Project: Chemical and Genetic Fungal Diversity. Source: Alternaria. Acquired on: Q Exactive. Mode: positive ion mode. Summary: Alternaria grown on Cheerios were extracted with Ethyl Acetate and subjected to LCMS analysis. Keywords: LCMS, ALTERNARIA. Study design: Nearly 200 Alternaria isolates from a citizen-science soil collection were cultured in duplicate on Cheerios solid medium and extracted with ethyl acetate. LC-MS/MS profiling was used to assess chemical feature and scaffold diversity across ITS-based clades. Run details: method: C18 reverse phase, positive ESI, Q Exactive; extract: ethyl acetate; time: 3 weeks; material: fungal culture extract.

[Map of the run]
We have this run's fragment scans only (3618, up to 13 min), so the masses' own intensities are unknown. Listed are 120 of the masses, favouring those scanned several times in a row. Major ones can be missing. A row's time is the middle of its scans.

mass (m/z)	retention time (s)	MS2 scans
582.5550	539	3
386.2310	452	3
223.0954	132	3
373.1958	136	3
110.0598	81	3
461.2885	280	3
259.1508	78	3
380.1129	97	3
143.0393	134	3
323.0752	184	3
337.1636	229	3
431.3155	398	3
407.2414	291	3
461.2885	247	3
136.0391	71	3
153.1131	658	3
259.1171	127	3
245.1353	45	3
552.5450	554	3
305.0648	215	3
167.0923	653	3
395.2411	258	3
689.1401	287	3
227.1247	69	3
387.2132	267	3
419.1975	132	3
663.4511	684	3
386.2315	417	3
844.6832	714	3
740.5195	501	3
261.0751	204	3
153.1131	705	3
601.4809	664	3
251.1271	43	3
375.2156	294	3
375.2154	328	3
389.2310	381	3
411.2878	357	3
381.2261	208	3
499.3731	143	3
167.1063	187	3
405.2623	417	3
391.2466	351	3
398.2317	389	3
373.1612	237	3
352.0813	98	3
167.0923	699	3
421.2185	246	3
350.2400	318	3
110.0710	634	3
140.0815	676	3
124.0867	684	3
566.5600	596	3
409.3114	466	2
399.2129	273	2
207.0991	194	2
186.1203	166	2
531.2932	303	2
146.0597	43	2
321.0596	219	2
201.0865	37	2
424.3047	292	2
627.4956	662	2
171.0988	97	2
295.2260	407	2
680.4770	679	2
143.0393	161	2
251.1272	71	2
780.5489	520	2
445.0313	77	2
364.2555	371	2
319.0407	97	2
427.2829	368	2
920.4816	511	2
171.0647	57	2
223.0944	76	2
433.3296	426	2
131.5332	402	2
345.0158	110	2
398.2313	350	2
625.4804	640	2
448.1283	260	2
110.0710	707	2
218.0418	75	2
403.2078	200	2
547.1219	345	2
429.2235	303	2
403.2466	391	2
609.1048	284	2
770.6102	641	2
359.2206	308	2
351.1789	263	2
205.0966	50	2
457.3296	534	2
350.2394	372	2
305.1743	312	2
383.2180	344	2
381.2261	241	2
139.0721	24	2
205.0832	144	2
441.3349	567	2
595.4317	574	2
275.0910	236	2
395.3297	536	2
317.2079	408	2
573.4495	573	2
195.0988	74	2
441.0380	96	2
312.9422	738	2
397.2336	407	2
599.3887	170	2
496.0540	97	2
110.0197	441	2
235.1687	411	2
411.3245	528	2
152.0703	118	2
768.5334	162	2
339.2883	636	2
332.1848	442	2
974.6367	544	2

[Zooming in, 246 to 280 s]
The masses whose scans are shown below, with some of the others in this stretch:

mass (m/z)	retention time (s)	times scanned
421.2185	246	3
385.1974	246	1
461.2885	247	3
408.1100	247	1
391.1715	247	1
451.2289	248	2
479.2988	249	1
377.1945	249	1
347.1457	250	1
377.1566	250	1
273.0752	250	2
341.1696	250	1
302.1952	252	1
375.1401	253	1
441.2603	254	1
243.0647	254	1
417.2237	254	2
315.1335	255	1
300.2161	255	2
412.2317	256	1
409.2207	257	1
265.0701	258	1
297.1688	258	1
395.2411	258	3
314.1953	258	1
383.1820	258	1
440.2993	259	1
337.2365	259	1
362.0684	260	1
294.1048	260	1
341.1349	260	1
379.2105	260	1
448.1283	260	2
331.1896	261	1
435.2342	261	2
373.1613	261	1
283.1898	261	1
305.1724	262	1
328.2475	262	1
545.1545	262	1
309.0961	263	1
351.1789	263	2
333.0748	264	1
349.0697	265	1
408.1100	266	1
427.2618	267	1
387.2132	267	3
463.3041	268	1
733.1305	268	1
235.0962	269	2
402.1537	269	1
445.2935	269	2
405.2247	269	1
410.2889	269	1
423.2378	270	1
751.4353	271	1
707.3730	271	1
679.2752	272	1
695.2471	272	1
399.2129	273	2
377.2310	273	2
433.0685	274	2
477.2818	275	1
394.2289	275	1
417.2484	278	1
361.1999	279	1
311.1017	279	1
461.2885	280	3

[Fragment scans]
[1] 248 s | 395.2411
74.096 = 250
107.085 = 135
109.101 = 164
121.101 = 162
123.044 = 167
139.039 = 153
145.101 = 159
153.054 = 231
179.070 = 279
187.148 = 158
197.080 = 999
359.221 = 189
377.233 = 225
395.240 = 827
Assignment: Best ion formula, uncertain: C22H35O6+.
Annotated peaks: 395.240 = C22H35O6+ precursor | 359.221 = C22H31O4+ (2 H2O lost) | 197.080 = C10H13O4+ (C12H22O2 lost) | 187.148 = C14H19+ | 179.070 = C10H11O3+ | 153.054 = C8H9O3+ | 145.101 = C11H13+ | 139.039 = C7H7O3+ | 123.044 = C7H7O2+ | 109.101 = C8H13+ | 107.085 = C8H11+

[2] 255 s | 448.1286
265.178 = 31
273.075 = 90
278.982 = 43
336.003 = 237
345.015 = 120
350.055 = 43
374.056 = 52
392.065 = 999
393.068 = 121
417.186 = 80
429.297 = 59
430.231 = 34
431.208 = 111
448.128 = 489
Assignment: Likely metal adduct ion.

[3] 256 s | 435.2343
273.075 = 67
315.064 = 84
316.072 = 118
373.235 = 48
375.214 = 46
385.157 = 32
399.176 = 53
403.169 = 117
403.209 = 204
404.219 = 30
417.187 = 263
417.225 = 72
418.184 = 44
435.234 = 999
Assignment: C22H36NaO7+; most likely C22H36O7 as [M+Na]+. No structure assigned.

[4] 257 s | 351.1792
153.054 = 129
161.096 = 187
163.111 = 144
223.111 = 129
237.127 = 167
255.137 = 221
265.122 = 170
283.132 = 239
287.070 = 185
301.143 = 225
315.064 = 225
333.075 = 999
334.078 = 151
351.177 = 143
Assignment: C19H27O6+; most likely C19H26O6 as [M+H]+. No structure assigned.
Annotated peaks: 351.177 = C19H27O6+ precursor | 301.143 = C18H21O4+ | 283.132 = C18H19O3+ | 265.122 = C18H17O2+ | 255.137 = C17H19O2+ | 237.127 = C17H17O+ | 223.111 = C16H15O+ | 163.111 = C11H15O+ (C8H12O5 lost) | 161.096 = C11H13O+ (C8H14O5 lost) | 153.054 = C8H9O3+ (C11H18O3 lost)
Structure candidates for C19H26O6 [M+H]+, most likely first: 7% COC(=O)C(C)=CCCC(C)=CCC1(CC(=O)O)CC(=O)CCC1=O | 3% C=C(CCC(=O)O)C1CCC2(C)OC3=C(CC12)C(=O)C(OC)CC3O (in silico) | 90% none of these

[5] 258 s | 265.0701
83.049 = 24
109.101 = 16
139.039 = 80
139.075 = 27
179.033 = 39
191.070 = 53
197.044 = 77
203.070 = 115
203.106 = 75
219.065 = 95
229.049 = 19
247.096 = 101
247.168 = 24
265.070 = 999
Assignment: C13H13O6+; most likely C13H12O6 as [M+H]+. No structure assigned.
Annotated peaks: 265.070 = C13H13O6+ precursor | 229.049 = C13H9O4+ (2 H2O lost) | 219.065 = C12H11O4+ (CH2O2 lost) | 203.070 = C12H11O3+ (CH2O3 lost) | 197.044 = C9H9O5+ (C4H4O lost) | 191.070 = C11H11O3+ (C2H2O3 lost) | 179.033 = C9H7O4+ (C4H6O2 lost) | 139.039 = C7H7O3+ (C6H6O3 lost) | 83.049 = C5H7O+ (C8H6O5 lost)

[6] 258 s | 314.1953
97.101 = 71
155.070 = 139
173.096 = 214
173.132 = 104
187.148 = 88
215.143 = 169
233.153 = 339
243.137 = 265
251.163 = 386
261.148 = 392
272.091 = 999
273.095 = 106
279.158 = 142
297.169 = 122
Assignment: C16H28NO5+; most likely C16H24O5 as [M+NH4]+. No structure assigned.
Annotated peaks: 297.169 = C16H25O5+ (NH3 lost) | 279.158 = C16H23O4+ (H2O + NH3 lost) | 261.148 = C16H21O3+ (2 H2O + NH3 lost) | 251.163 = C15H23O3+ (CH5NO2 lost) | 243.137 = C16H19O2+ | 233.153 = C15H21O2+ | 215.143 = C15H19O+ | 187.148 = C14H19+ | 173.132 = C13H17+ | 155.070 = C8H11O3+ (C8H17NO2 lost) | 97.101 = C7H13+

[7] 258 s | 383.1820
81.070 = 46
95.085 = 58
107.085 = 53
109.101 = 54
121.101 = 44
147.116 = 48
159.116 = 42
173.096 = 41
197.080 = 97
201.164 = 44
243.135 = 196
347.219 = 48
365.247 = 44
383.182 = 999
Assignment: C21H28NaO5+; most likely C21H28O5 as [M+Na]+. No structure assigned.
Annotated peaks: 383.182 = C21H28NaO5+ precursor | 243.135 = C14H20NaO2+ (C7H8O3 lost) | 201.164 = C15H21+ (C6H7NaO5 lost) | 197.080 = C10H13O4+ (C11H15NaO lost) | 173.096 = C12H13O+ | 159.116 = C12H15+ | 147.116 = C11H15+ | 109.101 = C8H13+ | 107.085 = C8H11+ | 95.085 = C7H11+ | 81.070 = C6H9+

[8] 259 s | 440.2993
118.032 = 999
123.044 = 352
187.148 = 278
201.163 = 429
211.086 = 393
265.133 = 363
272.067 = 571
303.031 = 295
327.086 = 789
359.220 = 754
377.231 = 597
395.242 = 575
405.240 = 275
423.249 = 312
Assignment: C24H42NO6+; most likely C24H38O6 as [M+NH4]+. No structure assigned.
Annotated peaks: 395.242 = C22H35O6+ (C2H7N lost) | 377.231 = C22H33O5+ | 359.220 = C22H31O4+ | 201.163 = C15H21+ | 187.148 = C14H19+ | 123.044 = C7H7O2+

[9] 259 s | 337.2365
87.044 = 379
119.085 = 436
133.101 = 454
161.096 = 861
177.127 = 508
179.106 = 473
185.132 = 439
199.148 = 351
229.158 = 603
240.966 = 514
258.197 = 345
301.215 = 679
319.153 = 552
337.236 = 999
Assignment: C20H33O4+; most likely C20H32O4 as [M+H]+. No structure assigned.
Annotated peaks: 337.236 = C20H33O4+ precursor | 301.215 = C20H29O2+ (2 H2O lost) | 258.197 = C18H26O+• | 185.132 = C14H17+ | 179.106 = C11H15O2+ (C9H18O2 lost) | 177.127 = C12H17O+ (C8H16O3 lost) | 161.096 = C11H13O+ (C9H20O3 lost) | 133.101 = C10H13+ | 119.085 = C9H11+ | 87.044 = C4H7O2+

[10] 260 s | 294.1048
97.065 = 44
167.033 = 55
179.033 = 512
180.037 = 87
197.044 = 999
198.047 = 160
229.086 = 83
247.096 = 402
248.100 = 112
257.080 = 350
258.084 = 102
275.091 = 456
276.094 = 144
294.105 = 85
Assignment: Best ion formula, uncertain: C15H17O6+. What was isolated is the M+1 isotope of that ion.

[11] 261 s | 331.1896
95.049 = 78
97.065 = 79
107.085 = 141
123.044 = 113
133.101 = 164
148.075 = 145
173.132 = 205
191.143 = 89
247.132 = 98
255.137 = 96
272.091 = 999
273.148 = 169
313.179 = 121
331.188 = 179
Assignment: Ion formula C20H27O4+; adduct and structure open.

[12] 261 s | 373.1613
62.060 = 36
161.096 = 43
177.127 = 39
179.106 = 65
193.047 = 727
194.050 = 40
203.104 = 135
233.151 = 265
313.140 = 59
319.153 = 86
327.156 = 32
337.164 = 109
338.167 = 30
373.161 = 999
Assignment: Elutes with scan 4, and the two masses fit one molecule, C19H26O6, as [M+H]+ there and [M+Na]+ here. That would make the ion C19H26NaO6+.
Annotated peaks: 373.161 = C19H26NaO6+ precursor | 337.164 = C18H25O6+ (CHNa lost) | 327.156 = C18H24NaO4+ (CH2O2 lost) | 319.153 = C18H23O5+ (CH3NaO lost) | 313.140 = C17H22NaO4+ (C2H4O2 lost) | 233.151 = C13H22NaO2+ (C6H4O4 lost) | 203.104 = C11H16NaO2+ (C8H10O4 lost) | 193.047 = C8H10NaO4+ (C11H16O2 lost) | 179.106 = C11H15O2+ (C8H11NaO4 lost) | 177.127 = C12H17O+ (C7H9NaO5 lost) | 161.096 = C11H13O+

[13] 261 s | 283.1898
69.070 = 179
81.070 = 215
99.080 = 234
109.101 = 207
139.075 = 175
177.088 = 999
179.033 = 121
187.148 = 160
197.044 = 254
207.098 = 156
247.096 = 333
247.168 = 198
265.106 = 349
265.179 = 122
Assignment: C16H27O4+; most likely C16H26O4 as [M+H]+. No structure assigned. Some main peaks are unassigned, so the spectrum may be mixed.

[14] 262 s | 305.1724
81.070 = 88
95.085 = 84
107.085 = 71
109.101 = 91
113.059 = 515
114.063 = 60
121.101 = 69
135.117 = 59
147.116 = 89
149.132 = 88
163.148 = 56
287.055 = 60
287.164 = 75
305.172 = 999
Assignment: Appears at about the same time as scan 13, and the two masses fit one molecule, C16H26O4, as [M+H]+ there and [M+Na]+ here. So this ion is probably C16H26NaO4+.
Annotated peaks: 305.172 = C16H26NaO4+ precursor | 163.148 = C12H19+ (C4H7NaO4 lost) | 149.132 = C11H17+ (C5H9NaO4 lost) | 147.116 = C11H15+ (C5H11NaO4 lost) | 135.117 = C10H15+ (C6H11NaO4 lost) | 113.059 = C6H9O2+ (C10H17NaO2 lost) | 109.101 = C8H13+ (C8H13NaO4 lost) | 107.085 = C8H11+ (C8H15NaO4 lost) | 95.085 = C7H11+ | 81.070 = C6H9+

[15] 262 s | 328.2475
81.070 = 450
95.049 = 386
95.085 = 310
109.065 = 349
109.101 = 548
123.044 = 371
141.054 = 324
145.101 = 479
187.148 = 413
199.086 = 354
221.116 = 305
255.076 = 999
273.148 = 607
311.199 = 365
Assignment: Ion formula C18H34NO4+; adduct and structure open. A better scan would help confirm this.
Annotated peaks: 145.101 = C11H13+ | 141.054 = C7H9O3+ (C11H25NO lost) | 123.044 = C7H7O2+ | 109.101 = C8H13+ | 109.065 = C7H9O+ | 95.085 = C7H11+ | 95.049 = C6H7O+ | 81.070 = C6H9+

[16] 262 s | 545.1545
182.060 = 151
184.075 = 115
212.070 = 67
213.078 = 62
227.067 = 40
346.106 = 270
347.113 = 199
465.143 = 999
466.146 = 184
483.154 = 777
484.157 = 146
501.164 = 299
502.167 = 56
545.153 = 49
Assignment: Losses from the precursor: CO2 to 501.164. Formula candidates: C30H29N2O4S2+ 0.28. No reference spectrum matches.

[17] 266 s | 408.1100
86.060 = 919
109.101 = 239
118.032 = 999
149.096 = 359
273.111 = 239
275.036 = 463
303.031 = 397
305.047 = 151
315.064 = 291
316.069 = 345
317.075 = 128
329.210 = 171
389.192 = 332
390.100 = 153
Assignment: Losses from the precursor: H2O to 390.100. Fragments with one fitting formula: 149.096 C10H13O+, 109.101 C8H13+, 86.060 C4H8NO+. Formula candidates: C19H22NO7S+ 0.41. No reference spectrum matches.

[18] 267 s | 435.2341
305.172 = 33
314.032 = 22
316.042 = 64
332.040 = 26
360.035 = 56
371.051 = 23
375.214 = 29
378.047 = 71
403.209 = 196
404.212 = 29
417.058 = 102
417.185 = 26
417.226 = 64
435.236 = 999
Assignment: Best ion formula, uncertain: C22H36NaO7+.

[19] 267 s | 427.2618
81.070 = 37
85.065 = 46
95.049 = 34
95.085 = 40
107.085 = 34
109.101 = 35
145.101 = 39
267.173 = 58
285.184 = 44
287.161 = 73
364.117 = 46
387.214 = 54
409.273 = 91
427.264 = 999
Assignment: Fragments with one fitting formula: 145.101 C11H13+, 109.101 C8H13+, 107.085 C8H11+, 95.085 C7H11+, 95.049 C6H7O+, 85.065 C5H9O+, 81.070 C6H9+. No formula scored well. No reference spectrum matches.

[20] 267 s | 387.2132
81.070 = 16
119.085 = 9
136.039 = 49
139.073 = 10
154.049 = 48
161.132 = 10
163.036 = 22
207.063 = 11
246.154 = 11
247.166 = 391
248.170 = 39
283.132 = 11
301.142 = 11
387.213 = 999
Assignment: C21H32NaO5+; most likely C21H32O5 as [M+Na]+. No structure assigned.
Annotated peaks: 387.213 = C21H32NaO5+ precursor | 247.166 = C14H24NaO2+ (C7H8O3 lost) | 163.036 = C7H8NaO3+ | 81.070 = C6H9+

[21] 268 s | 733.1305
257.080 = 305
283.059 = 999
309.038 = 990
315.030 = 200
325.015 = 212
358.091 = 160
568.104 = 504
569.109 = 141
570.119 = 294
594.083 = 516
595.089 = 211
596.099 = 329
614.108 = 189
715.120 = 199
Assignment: Losses from the precursor: H2O to 715.120. No formula scored well. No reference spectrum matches.

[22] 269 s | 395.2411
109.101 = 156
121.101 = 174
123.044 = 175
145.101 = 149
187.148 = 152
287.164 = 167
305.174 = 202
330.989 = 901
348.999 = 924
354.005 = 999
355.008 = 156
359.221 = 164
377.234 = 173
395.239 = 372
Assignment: Ion formula C22H35O6+; adduct and structure open. A better scan would help confirm this. Some main peaks are unassigned, so the spectrum may be mixed.

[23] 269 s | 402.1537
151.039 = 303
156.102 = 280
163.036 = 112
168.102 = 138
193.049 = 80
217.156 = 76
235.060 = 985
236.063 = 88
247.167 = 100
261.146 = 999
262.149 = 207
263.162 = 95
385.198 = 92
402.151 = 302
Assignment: Fragments with one fitting formula: 168.102 C9H14NO2+, 156.102 C8H14NO2+. No formula scored well. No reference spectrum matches.

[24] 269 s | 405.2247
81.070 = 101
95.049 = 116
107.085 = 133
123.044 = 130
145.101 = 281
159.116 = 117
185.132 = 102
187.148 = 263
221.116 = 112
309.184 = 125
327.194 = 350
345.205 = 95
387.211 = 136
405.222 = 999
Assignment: Losses from the precursor: C2H4O2 to 345.205. Fragments with one fitting formula: 159.116 C12H15+, 145.101 C11H13+, 123.044 C7H7O2+, 107.085 C8H11+, 95.049 C6H7O+, 81.070 C6H9+. No formula scored well. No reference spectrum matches.

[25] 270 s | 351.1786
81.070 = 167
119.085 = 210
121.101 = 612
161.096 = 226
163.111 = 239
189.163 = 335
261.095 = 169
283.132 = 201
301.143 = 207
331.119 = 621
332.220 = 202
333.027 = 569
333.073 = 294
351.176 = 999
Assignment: Fragments with one fitting formula: 163.111 C11H15O+, 119.085 C9H11+, 81.070 C6H9+. No formula scored well. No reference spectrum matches.

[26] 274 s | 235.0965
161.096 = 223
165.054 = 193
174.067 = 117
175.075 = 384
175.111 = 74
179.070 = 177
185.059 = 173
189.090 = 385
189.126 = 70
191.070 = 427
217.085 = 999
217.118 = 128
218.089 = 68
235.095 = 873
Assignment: C13H15O4+; most likely C13H14O4 as [M+H]+. No structure assigned.
Annotated peaks: 235.095 = C13H15O4+ precursor | 217.085 = C13H13O3+ (H2O lost) | 191.070 = C11H11O3+ (C2H4O lost) | 189.090 = C12H13O2+ (CH2O2 lost) | 185.059 = C12H9O2+ | 179.070 = C10H11O3+ (C3H4O lost) | 175.075 = C11H11O2+ (C2H4O2 lost) | 174.067 = C11H10O2+• | 165.054 = C9H9O3+ (C4H6O lost) | 161.096 = C11H13O+ (C2H2O3 lost)

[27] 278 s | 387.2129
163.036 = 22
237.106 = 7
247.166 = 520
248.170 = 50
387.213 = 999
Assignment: C21H32NaO5+; most likely C21H32O5 as [M+Na]+. No structure assigned.
Annotated peaks: 387.213 = C21H32NaO5+ precursor | 247.166 = C14H24NaO2+ (C7H8O3 lost) | 163.036 = C7H8NaO3+
Structure candidates for C21H32O5 [M+Na]+, most likely first: 22% Talarolutin B, CC1CC(=O)C2=C(O1)OC1(C)CCC3C(C)(C)C(O)CC(O)C3(C)C1C2 | 11% Tricycloalternarene 6a, CC(CCC(O)C(C)(C)O)C1=CCC2(C)OC3=C(CC12)C(=O)CCC3O | 11% Tricycloalternarene E, CC(CO)CCCC(C)C1=CCC2(C)OC3=C(CC12O)C(=O)C(O)CC3 | 8% Tricycloalternarene 6b, CC(CCC(O)C(C)(C)O)C1=CCC2(C)OC3=C(CC12)C(=O)C(O)CC3 | 48% none of these

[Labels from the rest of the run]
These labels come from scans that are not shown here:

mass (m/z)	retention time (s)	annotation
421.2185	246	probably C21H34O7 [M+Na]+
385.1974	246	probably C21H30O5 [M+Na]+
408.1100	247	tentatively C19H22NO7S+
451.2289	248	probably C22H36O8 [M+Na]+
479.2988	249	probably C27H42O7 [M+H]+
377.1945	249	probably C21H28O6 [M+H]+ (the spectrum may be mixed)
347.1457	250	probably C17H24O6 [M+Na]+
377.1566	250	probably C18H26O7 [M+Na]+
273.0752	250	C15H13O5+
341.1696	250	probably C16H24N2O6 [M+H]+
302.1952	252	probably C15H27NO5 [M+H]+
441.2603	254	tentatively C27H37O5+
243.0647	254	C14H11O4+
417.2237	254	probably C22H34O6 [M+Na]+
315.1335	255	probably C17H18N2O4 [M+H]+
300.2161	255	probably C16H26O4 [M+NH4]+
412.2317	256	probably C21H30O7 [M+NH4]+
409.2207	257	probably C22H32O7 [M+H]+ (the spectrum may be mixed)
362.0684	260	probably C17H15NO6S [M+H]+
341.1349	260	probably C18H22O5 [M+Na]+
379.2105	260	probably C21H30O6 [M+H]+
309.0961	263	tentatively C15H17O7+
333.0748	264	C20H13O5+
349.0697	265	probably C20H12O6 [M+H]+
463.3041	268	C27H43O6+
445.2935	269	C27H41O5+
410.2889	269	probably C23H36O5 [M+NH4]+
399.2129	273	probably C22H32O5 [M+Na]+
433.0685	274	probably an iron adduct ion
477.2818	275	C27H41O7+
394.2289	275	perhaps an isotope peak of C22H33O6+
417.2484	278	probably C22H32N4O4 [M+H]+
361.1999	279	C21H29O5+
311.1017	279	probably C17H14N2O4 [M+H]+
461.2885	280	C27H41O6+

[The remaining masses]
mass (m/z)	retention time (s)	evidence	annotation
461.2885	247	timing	probably [M+H-H2O]+ of the molecule that gives 479.2988 (C27H42O7)
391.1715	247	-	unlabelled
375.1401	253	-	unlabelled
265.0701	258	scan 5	probably C13H12O6 [M+H]+
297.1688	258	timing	probably [M+H]+ of the molecule that gives 314.1953 (C16H24O5)
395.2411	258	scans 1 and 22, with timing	probably [M+H]+ of the molecule that gives 417.2237 (C22H34O6)
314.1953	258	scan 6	probably C16H24O5 [M+NH4]+
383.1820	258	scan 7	probably C21H28O5 [M+Na]+
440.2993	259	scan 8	probably C24H38O6 [M+NH4]+
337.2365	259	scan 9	probably C20H32O4 [M+H]+
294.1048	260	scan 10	perhaps an isotope peak of C15H17O6+
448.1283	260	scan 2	probably a metal adduct ion
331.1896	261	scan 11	probably C20H27O4+
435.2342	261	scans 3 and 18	probably C22H36O7 [M+Na]+
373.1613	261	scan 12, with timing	probably [M+Na]+ of the molecule that gives 351.1789 (C19H26O6)
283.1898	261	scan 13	probably C16H26O4 [M+H]+ (the spectrum may be mixed)
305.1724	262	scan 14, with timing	probably [M+Na]+ of the molecule that gives 283.1898 (C16H26O4)
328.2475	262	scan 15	probably C18H34NO4+
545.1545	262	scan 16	unlabelled
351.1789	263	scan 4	probably C19H26O6 [M+H]+
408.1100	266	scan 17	unlabelled
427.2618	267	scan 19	unlabelled
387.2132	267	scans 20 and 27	probably C21H32O5 [M+Na]+
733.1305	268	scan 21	unlabelled
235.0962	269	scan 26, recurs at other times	probably C13H14O4 [M+H]+ (perhaps background, or a peak's tail)
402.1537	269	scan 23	unlabelled
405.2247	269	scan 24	unlabelled
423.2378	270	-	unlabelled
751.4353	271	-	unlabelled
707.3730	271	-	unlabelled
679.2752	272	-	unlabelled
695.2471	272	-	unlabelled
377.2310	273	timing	probably [M+H]+ of the molecule that gives 399.2129 (C22H32O5)

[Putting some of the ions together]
- At 249 s, 2 masses probably come from one molecule, C27H42O7: 479.2988 [M+H]+ and 461.2885 [M+H-H2O]+.
- At 254 s, 2 masses probably come from one molecule, C22H34O6: 417.2237 [M+Na]+ and 395.2411 [M+H]+.
- At 258 s, 2 masses probably come from one molecule, C16H24O5: 314.1953 [M+NH4]+ and 297.1688 [M+H]+.
- At 261 s, 2 masses probably come from one molecule, C16H26O4: 283.1898 [M+H]+ and 305.1724 [M+Na]+.
- At 263 s, 2 masses probably come from one molecule, C19H26O6: 351.1789 [M+H]+ and 373.1613 [M+Na]+.
- At 273 s, 2 masses probably come from one molecule, C22H32O5: 399.2129 [M+Na]+ and 377.2310 [M+H]+.